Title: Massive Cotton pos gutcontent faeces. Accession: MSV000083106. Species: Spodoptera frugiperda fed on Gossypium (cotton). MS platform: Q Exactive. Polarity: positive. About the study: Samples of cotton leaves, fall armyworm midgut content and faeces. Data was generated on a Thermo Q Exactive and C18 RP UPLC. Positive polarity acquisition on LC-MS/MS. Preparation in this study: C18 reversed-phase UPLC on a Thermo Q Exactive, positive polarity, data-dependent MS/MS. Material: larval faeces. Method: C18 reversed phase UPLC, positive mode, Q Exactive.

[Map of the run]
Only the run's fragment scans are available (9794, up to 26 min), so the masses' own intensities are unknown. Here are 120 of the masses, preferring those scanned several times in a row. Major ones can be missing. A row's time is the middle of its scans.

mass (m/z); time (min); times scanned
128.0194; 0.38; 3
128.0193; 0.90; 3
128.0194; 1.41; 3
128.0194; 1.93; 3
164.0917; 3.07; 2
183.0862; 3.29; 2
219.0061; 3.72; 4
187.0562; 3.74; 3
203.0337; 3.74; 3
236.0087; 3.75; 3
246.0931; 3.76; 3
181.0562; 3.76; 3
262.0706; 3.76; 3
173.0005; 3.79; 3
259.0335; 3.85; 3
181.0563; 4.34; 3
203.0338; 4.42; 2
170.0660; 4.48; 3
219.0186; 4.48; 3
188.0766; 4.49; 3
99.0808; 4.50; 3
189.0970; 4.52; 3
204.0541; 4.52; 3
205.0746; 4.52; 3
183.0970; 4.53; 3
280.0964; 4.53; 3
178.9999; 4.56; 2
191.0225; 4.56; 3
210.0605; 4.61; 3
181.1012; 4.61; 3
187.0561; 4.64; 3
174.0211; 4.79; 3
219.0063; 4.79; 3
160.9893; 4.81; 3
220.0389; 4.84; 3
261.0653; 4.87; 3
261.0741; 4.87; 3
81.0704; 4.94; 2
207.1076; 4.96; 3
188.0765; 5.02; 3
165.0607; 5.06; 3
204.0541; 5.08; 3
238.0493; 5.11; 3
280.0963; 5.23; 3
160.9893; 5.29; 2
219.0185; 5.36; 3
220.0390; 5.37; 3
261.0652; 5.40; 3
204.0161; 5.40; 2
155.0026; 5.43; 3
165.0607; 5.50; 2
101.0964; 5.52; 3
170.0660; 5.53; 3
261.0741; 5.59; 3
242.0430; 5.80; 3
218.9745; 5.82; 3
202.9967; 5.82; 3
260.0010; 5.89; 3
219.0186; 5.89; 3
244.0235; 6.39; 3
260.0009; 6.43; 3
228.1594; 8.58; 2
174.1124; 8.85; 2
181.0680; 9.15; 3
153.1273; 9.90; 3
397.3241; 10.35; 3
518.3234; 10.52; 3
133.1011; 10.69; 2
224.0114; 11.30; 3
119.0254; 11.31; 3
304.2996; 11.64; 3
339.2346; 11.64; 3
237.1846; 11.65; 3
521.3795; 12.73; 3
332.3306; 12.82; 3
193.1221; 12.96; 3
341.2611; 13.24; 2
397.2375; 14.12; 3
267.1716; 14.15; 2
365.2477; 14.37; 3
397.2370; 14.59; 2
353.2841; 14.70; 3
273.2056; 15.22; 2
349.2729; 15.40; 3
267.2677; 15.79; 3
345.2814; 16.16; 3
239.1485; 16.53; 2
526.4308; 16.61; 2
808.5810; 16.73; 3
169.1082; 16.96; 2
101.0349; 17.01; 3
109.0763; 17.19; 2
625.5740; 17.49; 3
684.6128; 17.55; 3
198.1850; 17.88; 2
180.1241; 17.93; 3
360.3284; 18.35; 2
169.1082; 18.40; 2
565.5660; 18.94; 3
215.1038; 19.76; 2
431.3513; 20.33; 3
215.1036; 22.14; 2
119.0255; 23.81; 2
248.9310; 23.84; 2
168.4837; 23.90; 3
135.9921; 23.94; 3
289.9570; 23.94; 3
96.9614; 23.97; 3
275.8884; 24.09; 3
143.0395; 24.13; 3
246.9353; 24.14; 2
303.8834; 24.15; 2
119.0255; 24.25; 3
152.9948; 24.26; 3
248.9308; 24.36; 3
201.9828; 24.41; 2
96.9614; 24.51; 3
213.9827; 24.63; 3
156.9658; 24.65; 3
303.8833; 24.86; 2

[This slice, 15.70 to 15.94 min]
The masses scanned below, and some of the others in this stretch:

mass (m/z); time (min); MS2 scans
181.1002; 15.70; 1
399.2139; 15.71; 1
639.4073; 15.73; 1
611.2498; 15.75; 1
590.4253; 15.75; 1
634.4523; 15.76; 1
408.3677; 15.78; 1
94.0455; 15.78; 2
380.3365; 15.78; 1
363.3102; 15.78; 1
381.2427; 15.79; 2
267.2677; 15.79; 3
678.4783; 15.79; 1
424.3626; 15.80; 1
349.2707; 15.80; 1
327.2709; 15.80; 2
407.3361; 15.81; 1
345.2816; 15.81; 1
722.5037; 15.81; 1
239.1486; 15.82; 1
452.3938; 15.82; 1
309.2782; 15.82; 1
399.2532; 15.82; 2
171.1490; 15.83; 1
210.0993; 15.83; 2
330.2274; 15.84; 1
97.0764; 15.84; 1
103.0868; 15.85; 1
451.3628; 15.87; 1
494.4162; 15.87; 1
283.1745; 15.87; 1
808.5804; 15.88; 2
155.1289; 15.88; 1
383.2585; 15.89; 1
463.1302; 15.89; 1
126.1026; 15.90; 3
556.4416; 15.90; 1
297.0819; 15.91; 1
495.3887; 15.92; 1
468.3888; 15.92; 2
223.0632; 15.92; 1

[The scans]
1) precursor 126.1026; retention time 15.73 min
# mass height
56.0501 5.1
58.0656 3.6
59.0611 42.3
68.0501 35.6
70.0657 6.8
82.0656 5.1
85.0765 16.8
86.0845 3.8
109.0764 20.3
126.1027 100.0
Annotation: Composition C6H12N3+; not identified further. Confidence 1.00.
Annotated peaks: 56.0501 C3H6N+ loss of C3H6N2; 58.0656 C3H8N+ loss of C3H4N2; 59.0611 C2H7N2+ loss of C4H5N; 68.0501 C4H6N+ loss of C2H6N2; 70.0657 C4H8N+ loss of C2H4N2; 82.0656 C5H8N+ loss of CH4N2; 85.0765 C4H9N2+ loss of C2H3N; 109.0764 C6H9N2+ loss of NH3; 126.1027 C6H12N3+ (precursor)

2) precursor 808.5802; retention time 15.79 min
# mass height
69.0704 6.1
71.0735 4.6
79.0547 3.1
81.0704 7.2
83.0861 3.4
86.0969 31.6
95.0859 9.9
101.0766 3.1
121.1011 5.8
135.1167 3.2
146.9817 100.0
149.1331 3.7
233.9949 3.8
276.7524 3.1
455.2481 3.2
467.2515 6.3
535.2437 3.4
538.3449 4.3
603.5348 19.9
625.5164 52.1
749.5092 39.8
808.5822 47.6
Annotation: Likely formula C44H84NO8P ([M+Na]+, ion C44H84NNaO8P+). Confidence 0.70. Likely class: Glycerophospholipids.
Annotated peaks: 69.0704 C5H9+; 81.0704 C6H9+; 86.0969 C5H12N+; 95.0859 C7H11+; 121.1011 C9H13+; 146.9817 C2H5NaO4P+; 749.5092 C41H75NaO8P+ loss of C3H9N; 808.5822 C44H84NNaO8P+ (precursor)

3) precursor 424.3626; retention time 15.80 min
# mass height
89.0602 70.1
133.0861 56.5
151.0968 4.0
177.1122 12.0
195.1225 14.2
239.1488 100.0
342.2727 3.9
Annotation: Likely Laureth-5, CCCCCCCCCCCCOCCOCCOCCOCCOCCO or a close isomer (C22H46O6, [M+NH4]+). Confidence 0.77.
Ranked candidates for C22H46O6 [M+NH4]+: Laureth-5, CCCCCCCCCCCCOCCOCCOCCOCCOCCO 48%; CCCCCCCCCCC(C)OCCOCCOCCOCCOCCO 17%; CCCCCCCCCC(CC)OCCOCCOCCOCCOCCO 9%; CCCCCCCC(CCCC)OCCOCCOCCOCCOCCO 4%; something else 22%
Annotated peaks: 151.0968 C6H15O4+; 195.1225 C8H19O5+; 239.1488 C10H23O6+

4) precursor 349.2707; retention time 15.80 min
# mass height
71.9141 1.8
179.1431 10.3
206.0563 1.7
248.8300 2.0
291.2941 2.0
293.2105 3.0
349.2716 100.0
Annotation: Losses from the precursor: C4H8 to 293.2105.

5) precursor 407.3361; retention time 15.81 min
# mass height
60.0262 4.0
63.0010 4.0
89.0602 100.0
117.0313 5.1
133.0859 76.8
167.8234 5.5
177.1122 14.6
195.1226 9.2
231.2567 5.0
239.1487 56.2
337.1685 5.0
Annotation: Appears at about the same time as scan 3, and the two masses fit one molecule, C22H46O6, as [M+NH4]+ there and [M+H]+ here. [M+H]+ of C22H46O6. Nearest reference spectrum Laureth-5, CCCCCCCCCCCCOCCOCCOCCOCCOCCO; the fit is partial, so an isomer is as likely. The spectrum does not place double bonds or branches.
Annotated peaks: 195.1226 C8H19O5+; 239.1487 C10H23O6+

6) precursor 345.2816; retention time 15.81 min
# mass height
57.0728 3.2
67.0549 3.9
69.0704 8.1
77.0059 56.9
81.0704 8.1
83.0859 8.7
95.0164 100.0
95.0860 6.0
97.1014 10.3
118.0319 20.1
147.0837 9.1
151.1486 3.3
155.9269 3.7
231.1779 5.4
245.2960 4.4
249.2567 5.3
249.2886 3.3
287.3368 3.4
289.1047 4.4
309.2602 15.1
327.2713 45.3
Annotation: Losses from the precursor: H2O to 327.2713. Tentative formulas, best first: C20H41O2S+ 0.89. Top candidate: [M+H]+ of C20H40O2S. Under C20H41O2S+: fragments: 327.2713 C20H39OS+, 231.1779 C13H27OS+, 147.0837 C7H15OS+, 97.1014 C7H13+, 95.0860 C7H11+, 95.0164 C2H7O2S+, 83.0859 C6H11+, 81.0704 C6H9+, 77.0059 C2H5OS+, 69.0704 C5H9+.

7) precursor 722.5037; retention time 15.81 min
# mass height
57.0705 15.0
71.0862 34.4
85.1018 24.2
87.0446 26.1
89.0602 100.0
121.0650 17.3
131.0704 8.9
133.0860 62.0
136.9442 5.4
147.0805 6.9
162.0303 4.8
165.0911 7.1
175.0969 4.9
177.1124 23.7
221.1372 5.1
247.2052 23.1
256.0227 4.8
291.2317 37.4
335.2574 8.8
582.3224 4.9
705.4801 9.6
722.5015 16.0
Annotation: Tentatively CCCCCCCCCc1ccc(OCCOCCOCCOCCOCCOCCOCCOCCOCCOCCOCCO)cc1 or a related isomer (C37H68O12, [M+NH4]+). Confidence 0.52. Likely class: Phenol ethers.
Ranked candidates for C37H68O12 [M+NH4]+: CCCCCCCCCc1ccc(OCCOCCOCCOCCOCCOCCOCCOCCOCCOCCOCCO)cc1 37%; CCCCCCC(C)(C)c1ccc(OCCOCCOCCOCCOCCOCCOCCOCCOCCOCCOCCO)cc1 11%; CCC(C)CCC(CC)c1ccc(OCCOCCOCCOCCOCCOCCOCCOCCOCCOCCOCCO)cc1 6%; something else 46%
Annotated peaks: 57.0705 C4H9+; 71.0862 C5H11+; 85.1018 C6H13+; 87.0446 C4H7O2+; 89.0602 C4H9O2+; 121.0650 C8H9O+; 131.0704 C6H11O3+; 133.0860 C6H13O3+; 147.0805 C10H11O+; 165.0911 C10H13O2+; 175.0969 C8H15O4+; 177.1124 C8H17O4+; 291.2317 C19H31O2+; 705.4801 C37H69O12+ loss of NH3; 722.5015 C37H72NO12+ (precursor)

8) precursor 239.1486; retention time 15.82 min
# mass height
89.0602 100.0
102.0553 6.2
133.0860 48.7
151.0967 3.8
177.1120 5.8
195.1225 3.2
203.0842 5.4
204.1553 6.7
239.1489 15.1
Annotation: Composition C10H23O6+; not identified further. May be an in-source fragment. Confidence 1.00.
Annotated peaks: 89.0602 C4H9O2+; 133.0860 C6H13O3+; 177.1120 C8H17O4+ loss of C2H6O2; 239.1489 C10H23O6+ (precursor)

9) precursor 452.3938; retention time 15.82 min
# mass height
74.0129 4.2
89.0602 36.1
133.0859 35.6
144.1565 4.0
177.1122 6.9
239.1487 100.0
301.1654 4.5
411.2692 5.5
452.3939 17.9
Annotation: Likely formula C24H50O6 ([M+NH4]+, ion C24H54NO6+). Confidence 0.94. Likely class: Organooxygen compounds.
Ranked candidates for C24H50O6 [M+NH4]+: CCCCCCCCCCCCCCOCCOCCOCCOCCOCCO 57%; something else 43%
Annotated peaks: 239.1487 C10H23O6+; 452.3939 C24H54NO6+ (precursor)

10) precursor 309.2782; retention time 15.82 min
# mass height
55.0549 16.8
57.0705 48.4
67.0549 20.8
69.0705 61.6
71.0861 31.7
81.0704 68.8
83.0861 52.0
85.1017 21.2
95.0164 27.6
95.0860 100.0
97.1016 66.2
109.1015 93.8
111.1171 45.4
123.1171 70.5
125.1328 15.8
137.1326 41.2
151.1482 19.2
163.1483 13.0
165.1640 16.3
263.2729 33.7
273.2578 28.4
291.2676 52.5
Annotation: Composition C20H37O2+; not identified further. Confidence 1.00. Likely class: Fatty Acyls.
Annotated peaks: 55.0549 C4H7+; 57.0705 C4H9+; 67.0549 C5H7+; 69.0705 C5H9+; 71.0861 C5H11+; 81.0704 C6H9+; 83.0861 C6H11+; 85.1017 C6H13+; 95.0860 C7H11+; 97.1016 C7H13+; 109.1015 C8H13+; 111.1171 C8H15+; 123.1171 C9H15+; 125.1328 C9H17+; 137.1326 C10H17+; 151.1482 C11H19+; 163.1483 C12H19+; 165.1640 C12H21+; 273.2578 C20H33+ loss of 2 H2O

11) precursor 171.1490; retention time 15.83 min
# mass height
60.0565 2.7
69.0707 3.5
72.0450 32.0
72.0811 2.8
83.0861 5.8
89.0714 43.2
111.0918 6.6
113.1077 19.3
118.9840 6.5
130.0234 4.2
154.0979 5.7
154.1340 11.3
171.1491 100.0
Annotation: Tentatively 3-Cyclohexyl-1,1-dimethylurea, CN(C)C(=O)NC1CCCCC1 (C9H18N2O, [M+H]+). Confidence 0.66.
Ranked candidates for C9H18N2O [M+H]+: 3-Cyclohexyl-1,1-dimethylurea, CN(C)C(=O)NC1CCCCC1 66%; something else 34%
Annotated peaks: 69.0707 C5H9+; 72.0450 C3H6NO+ loss of C6H13N; 72.0811 C4H10N+ loss of C5H9NO; 83.0861 C6H11+ loss of C3H8N2O; 89.0714 C3H9N2O+ loss of C6H10; 111.0918 C6H11N2+ loss of C3H8O; 113.1077 C6H13N2+ loss of C3H6O; 171.1491 C9H19N2O+ (precursor)

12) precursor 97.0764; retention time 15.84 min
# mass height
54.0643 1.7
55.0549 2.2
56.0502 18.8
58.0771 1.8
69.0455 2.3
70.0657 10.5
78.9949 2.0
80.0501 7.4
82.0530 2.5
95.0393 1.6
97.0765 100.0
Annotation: Composition C5H9N2+; not identified further. Confidence 1.00.
Annotated peaks: 55.0549 C4H7+ loss of CH2N2; 56.0502 C3H6N+ loss of C2H3N; 69.0455 C3H5N2+ loss of C2H4; 70.0657 C4H8N+ loss of HCN; 80.0501 C5H6N+ loss of NH3; 97.0765 C5H9N2+ (precursor)

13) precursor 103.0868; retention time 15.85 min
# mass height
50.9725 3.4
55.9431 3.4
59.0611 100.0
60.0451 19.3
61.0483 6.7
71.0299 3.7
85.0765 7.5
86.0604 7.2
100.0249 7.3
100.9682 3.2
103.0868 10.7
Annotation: Likely formula C4H10N2O ([M+H]+, ion C4H11N2O+). Confidence 0.89.
Ranked candidates for C4H10N2O [M+H]+: 2,5-dimethyl-1,3,4-oxadiazolidine, CC1NNC(C)O1 9%; 3,5-dimethyl-1,2,4-oxadiazolidine, CC1NOC(C)N1 3%; something else 88%
Annotated peaks: 59.0611 C2H7N2+ loss of C2H4O; 60.0451 C2H6NO+ loss of C2H5N; 85.0765 C4H9N2+ loss of H2O; 86.0604 C4H8NO+ loss of NH3; 103.0868 C4H11N2O+ (precursor)

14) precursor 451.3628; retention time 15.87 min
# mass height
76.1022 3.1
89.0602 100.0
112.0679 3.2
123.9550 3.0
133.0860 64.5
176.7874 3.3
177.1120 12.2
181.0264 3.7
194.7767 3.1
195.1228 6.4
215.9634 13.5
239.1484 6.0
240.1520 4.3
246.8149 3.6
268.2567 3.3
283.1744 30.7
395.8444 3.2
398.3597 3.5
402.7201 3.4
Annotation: Tentative composition C24H51O7+. Another ion of the same compound would help confirm this. Confidence 0.86.
Annotated peaks: 195.1228 C8H19O5+

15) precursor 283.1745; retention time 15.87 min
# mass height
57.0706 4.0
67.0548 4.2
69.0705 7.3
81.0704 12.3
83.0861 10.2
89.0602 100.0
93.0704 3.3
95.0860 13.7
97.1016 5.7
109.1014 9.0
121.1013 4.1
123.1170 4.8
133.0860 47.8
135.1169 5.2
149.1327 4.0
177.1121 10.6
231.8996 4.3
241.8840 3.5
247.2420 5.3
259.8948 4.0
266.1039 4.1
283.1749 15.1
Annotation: Level 3: C12H26O7 | [M+H]+ | Hexaethylene glycol or isomer | OCCOCCOCCOCCOCCOCCO.
Annotated peaks: 89.0602 C4H9O2+; 133.0860 C6H13O3+; 177.1121 C8H17O4+; 283.1749 C12H27O7+ (precursor)

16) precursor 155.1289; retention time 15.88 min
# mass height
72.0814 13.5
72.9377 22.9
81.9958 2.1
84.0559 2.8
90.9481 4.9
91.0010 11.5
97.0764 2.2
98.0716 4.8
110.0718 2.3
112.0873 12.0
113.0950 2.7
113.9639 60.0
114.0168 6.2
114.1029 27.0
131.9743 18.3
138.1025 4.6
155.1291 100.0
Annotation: Composition C7H15N4+; not identified further. This scan alone may not settle the call.

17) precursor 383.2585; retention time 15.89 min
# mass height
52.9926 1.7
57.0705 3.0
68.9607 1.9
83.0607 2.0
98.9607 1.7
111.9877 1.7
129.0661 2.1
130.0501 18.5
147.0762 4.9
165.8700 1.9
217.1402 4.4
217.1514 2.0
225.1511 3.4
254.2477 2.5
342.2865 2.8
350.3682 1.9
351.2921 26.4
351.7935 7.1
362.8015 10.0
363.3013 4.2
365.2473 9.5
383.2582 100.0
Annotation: By mass alone: 147.0762 C5H11N2O3+, 130.0501 C5H8NO3+, 129.0661 C5H9N2O2+, 83.0607 C4H7N2+, 57.0705 C4H9+.

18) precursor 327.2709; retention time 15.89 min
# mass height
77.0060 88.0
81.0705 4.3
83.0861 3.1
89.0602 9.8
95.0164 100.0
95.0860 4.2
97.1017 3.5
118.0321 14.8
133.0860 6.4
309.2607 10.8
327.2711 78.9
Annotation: Losses from the precursor: H2O to 309.2607. By mass alone: 89.0602 C4H9O2+.

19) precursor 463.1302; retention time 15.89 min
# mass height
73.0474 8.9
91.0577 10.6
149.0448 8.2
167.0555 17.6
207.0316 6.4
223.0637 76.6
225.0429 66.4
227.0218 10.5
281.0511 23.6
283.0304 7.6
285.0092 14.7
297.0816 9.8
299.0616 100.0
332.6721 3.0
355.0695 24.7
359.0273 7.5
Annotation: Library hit: CC1CN(c2ccc(OC(F)(F)F)cc2)CC(C)N1S(=O)(=O)c1cccc2c1CC(C(=O)O)C2; C23H25F3N2O5S; [M+H-2H2O]+.
Annotated peaks: 91.0577 C4H11S+; 227.0218 C10H7F2NOS+•; 281.0511 C16H11NO2S+•; 299.0616 C16H13NO3S+•; 355.0695 C19H10F3N2O2+

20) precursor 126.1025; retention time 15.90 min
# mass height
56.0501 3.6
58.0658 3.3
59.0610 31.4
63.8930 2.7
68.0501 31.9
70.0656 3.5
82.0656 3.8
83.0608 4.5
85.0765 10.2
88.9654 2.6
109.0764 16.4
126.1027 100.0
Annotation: Composition C6H12N3+; not identified further. Confidence 1.00.
Annotated peaks: 56.0501 C3H6N+ loss of C3H6N2; 58.0658 C3H8N+ loss of C3H4N2; 59.0610 C2H7N2+ loss of C4H5N; 68.0501 C4H6N+ loss of C2H6N2; 70.0656 C4H8N+ loss of C2H4N2; 82.0656 C5H8N+ loss of CH4N2; 83.0608 C4H7N2+ loss of C2H5N; 85.0765 C4H9N2+ loss of C2H3N; 109.0764 C6H9N2+ loss of NH3; 126.1027 C6H12N3+ (precursor)

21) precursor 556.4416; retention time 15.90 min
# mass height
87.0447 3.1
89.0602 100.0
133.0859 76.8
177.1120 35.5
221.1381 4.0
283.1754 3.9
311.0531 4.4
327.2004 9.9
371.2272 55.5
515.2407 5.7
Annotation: Likely Octaethylene glycol monododecyl ether, CCCCCCCCCCCCOCCOCCOCCOCCOCCOCCOCCOCCO or a close isomer (C28H58O9, [M+NH4]+). Confidence 0.74. Likely class: Organooxygen compounds.
Annotated peaks: 89.0602 C4H9O2+; 133.0859 C6H13O3+; 177.1120 C8H17O4+; 221.1381 C10H21O5+; 371.2272 C16H35O9+

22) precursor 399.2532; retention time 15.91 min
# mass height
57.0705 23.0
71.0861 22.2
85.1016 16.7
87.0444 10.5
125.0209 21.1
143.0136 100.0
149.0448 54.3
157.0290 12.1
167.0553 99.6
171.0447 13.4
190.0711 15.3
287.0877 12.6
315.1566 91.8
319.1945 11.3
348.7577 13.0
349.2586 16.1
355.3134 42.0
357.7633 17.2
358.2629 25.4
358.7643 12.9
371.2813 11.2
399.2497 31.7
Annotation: By mass alone: 87.0444 C4H7O2+, 85.1016 C6H13+, 71.0861 C5H11+, 57.0705 C4H9+.

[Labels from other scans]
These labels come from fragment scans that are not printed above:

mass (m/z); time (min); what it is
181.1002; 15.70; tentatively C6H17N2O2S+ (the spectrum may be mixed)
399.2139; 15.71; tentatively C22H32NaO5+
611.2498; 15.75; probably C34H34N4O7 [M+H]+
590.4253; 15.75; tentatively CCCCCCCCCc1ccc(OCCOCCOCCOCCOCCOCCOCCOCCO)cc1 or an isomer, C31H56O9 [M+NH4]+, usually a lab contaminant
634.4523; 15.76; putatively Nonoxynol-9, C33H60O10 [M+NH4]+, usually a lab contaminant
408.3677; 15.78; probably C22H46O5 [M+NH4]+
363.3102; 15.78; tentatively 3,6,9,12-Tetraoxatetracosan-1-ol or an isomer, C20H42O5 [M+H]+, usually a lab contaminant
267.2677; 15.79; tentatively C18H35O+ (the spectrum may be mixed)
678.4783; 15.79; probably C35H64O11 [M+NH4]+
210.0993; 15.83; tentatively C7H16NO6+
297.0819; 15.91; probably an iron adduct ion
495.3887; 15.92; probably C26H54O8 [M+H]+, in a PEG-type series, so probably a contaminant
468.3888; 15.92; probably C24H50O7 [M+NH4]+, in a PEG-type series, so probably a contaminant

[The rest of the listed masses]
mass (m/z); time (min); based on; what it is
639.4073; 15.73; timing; probably [M+Na]+ of the molecule that gives 634.4523 (putatively Nonoxynol-9), usually a lab contaminant
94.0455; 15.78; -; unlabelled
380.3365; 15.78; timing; probably [M+NH4]+ of the molecule that gives 363.3102 (tentatively 3,6,9,12-Tetraoxatetracosan-1-ol or an isomer), usually a lab contaminant
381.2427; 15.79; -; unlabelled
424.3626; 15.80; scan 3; likely Laureth-5 or an isomer, C22H46O6 [M+NH4]+, usually a lab contaminant
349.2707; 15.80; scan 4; unlabelled
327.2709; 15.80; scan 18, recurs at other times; unlabelled (perhaps background, or a peak's tail)
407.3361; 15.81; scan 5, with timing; probably [M+H]+ of the molecule that gives 424.3626 (likely Laureth-5 or an isomer), usually a lab contaminant
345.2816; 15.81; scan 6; unlabelled
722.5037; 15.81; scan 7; tentatively CCCCCCCCCc1ccc(OCCOCCOCCOCCOCCOCCOCCOCCOCCOCCOCCO)cc1 or an isomer, C37H68O12 [M+NH4]+, usually a lab contaminant
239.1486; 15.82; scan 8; C10H23O6+
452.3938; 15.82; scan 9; probably C24H50O6 [M+NH4]+
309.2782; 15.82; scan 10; C20H37O2+
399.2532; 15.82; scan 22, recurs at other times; unlabelled (perhaps background, or a peak's tail)
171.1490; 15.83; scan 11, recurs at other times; tentatively 3-Cyclohexyl-1,1-dimethylurea, C9H18N2O [M+H]+ (perhaps background, or a peak's tail)
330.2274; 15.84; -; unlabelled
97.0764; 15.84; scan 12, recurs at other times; C5H9N2+ (perhaps background, or a peak's tail)
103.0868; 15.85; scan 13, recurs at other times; probably C4H10N2O [M+H]+ (perhaps background, or a peak's tail)
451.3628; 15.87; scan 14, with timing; probably [M+H]+ of the molecule that gives 468.3888 (C24H50O7), in a PEG-type series, so probably a contaminant
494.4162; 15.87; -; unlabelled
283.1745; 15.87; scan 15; tentatively Hexaethylene glycol or an isomer, C12H26O7 [M+H]+, usually a lab contaminant
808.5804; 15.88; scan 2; probably C44H84NO8P [M+Na]+
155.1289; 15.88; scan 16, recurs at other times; probably C7H15N4+ (perhaps background, or a peak's tail)
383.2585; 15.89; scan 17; unlabelled
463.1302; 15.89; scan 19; putatively CC1CN(c2ccc(OC(F)(F)F)cc2)CC(C)N1S(=O)(=O)c1cccc2c1CC(C(=O)O)C2, C23H25F3N2O5S [M+H-2H2O]+
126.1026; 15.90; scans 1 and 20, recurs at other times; C6H12N3+ (perhaps background, or a peak's tail)
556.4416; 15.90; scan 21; likely Octaethylene glycol monododecyl ether or an isomer, C28H58O9 [M+NH4]+, usually a lab contaminant
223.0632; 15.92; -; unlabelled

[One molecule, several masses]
- At 15.76 min, 2 masses probably come from one molecule, putatively Nonoxynol-9 (C33H60O10), usually a lab contaminant: 634.4523 [M+NH4]+ and 639.4073 [M+Na]+.
- At 15.78 min, 2 masses probably come from one molecule, tentatively 3,6,9,12-Tetraoxatetracosan-1-ol or an isomer (C20H42O5), usually a lab contaminant: 363.3102 [M+H]+ and 380.3365 [M+NH4]+.
- At 15.80 min, 2 masses probably come from one molecule, likely Laureth-5 or an isomer (C22H46O6), usually a lab contaminant: 424.3626 [M+NH4]+ and 407.3361 [M+H]+.
- At 15.92 min, 2 masses probably come from one molecule, C24H50O7, in a PEG-type series, so probably a contaminant: 468.3888 [M+NH4]+ and 451.3628 [M+H]+.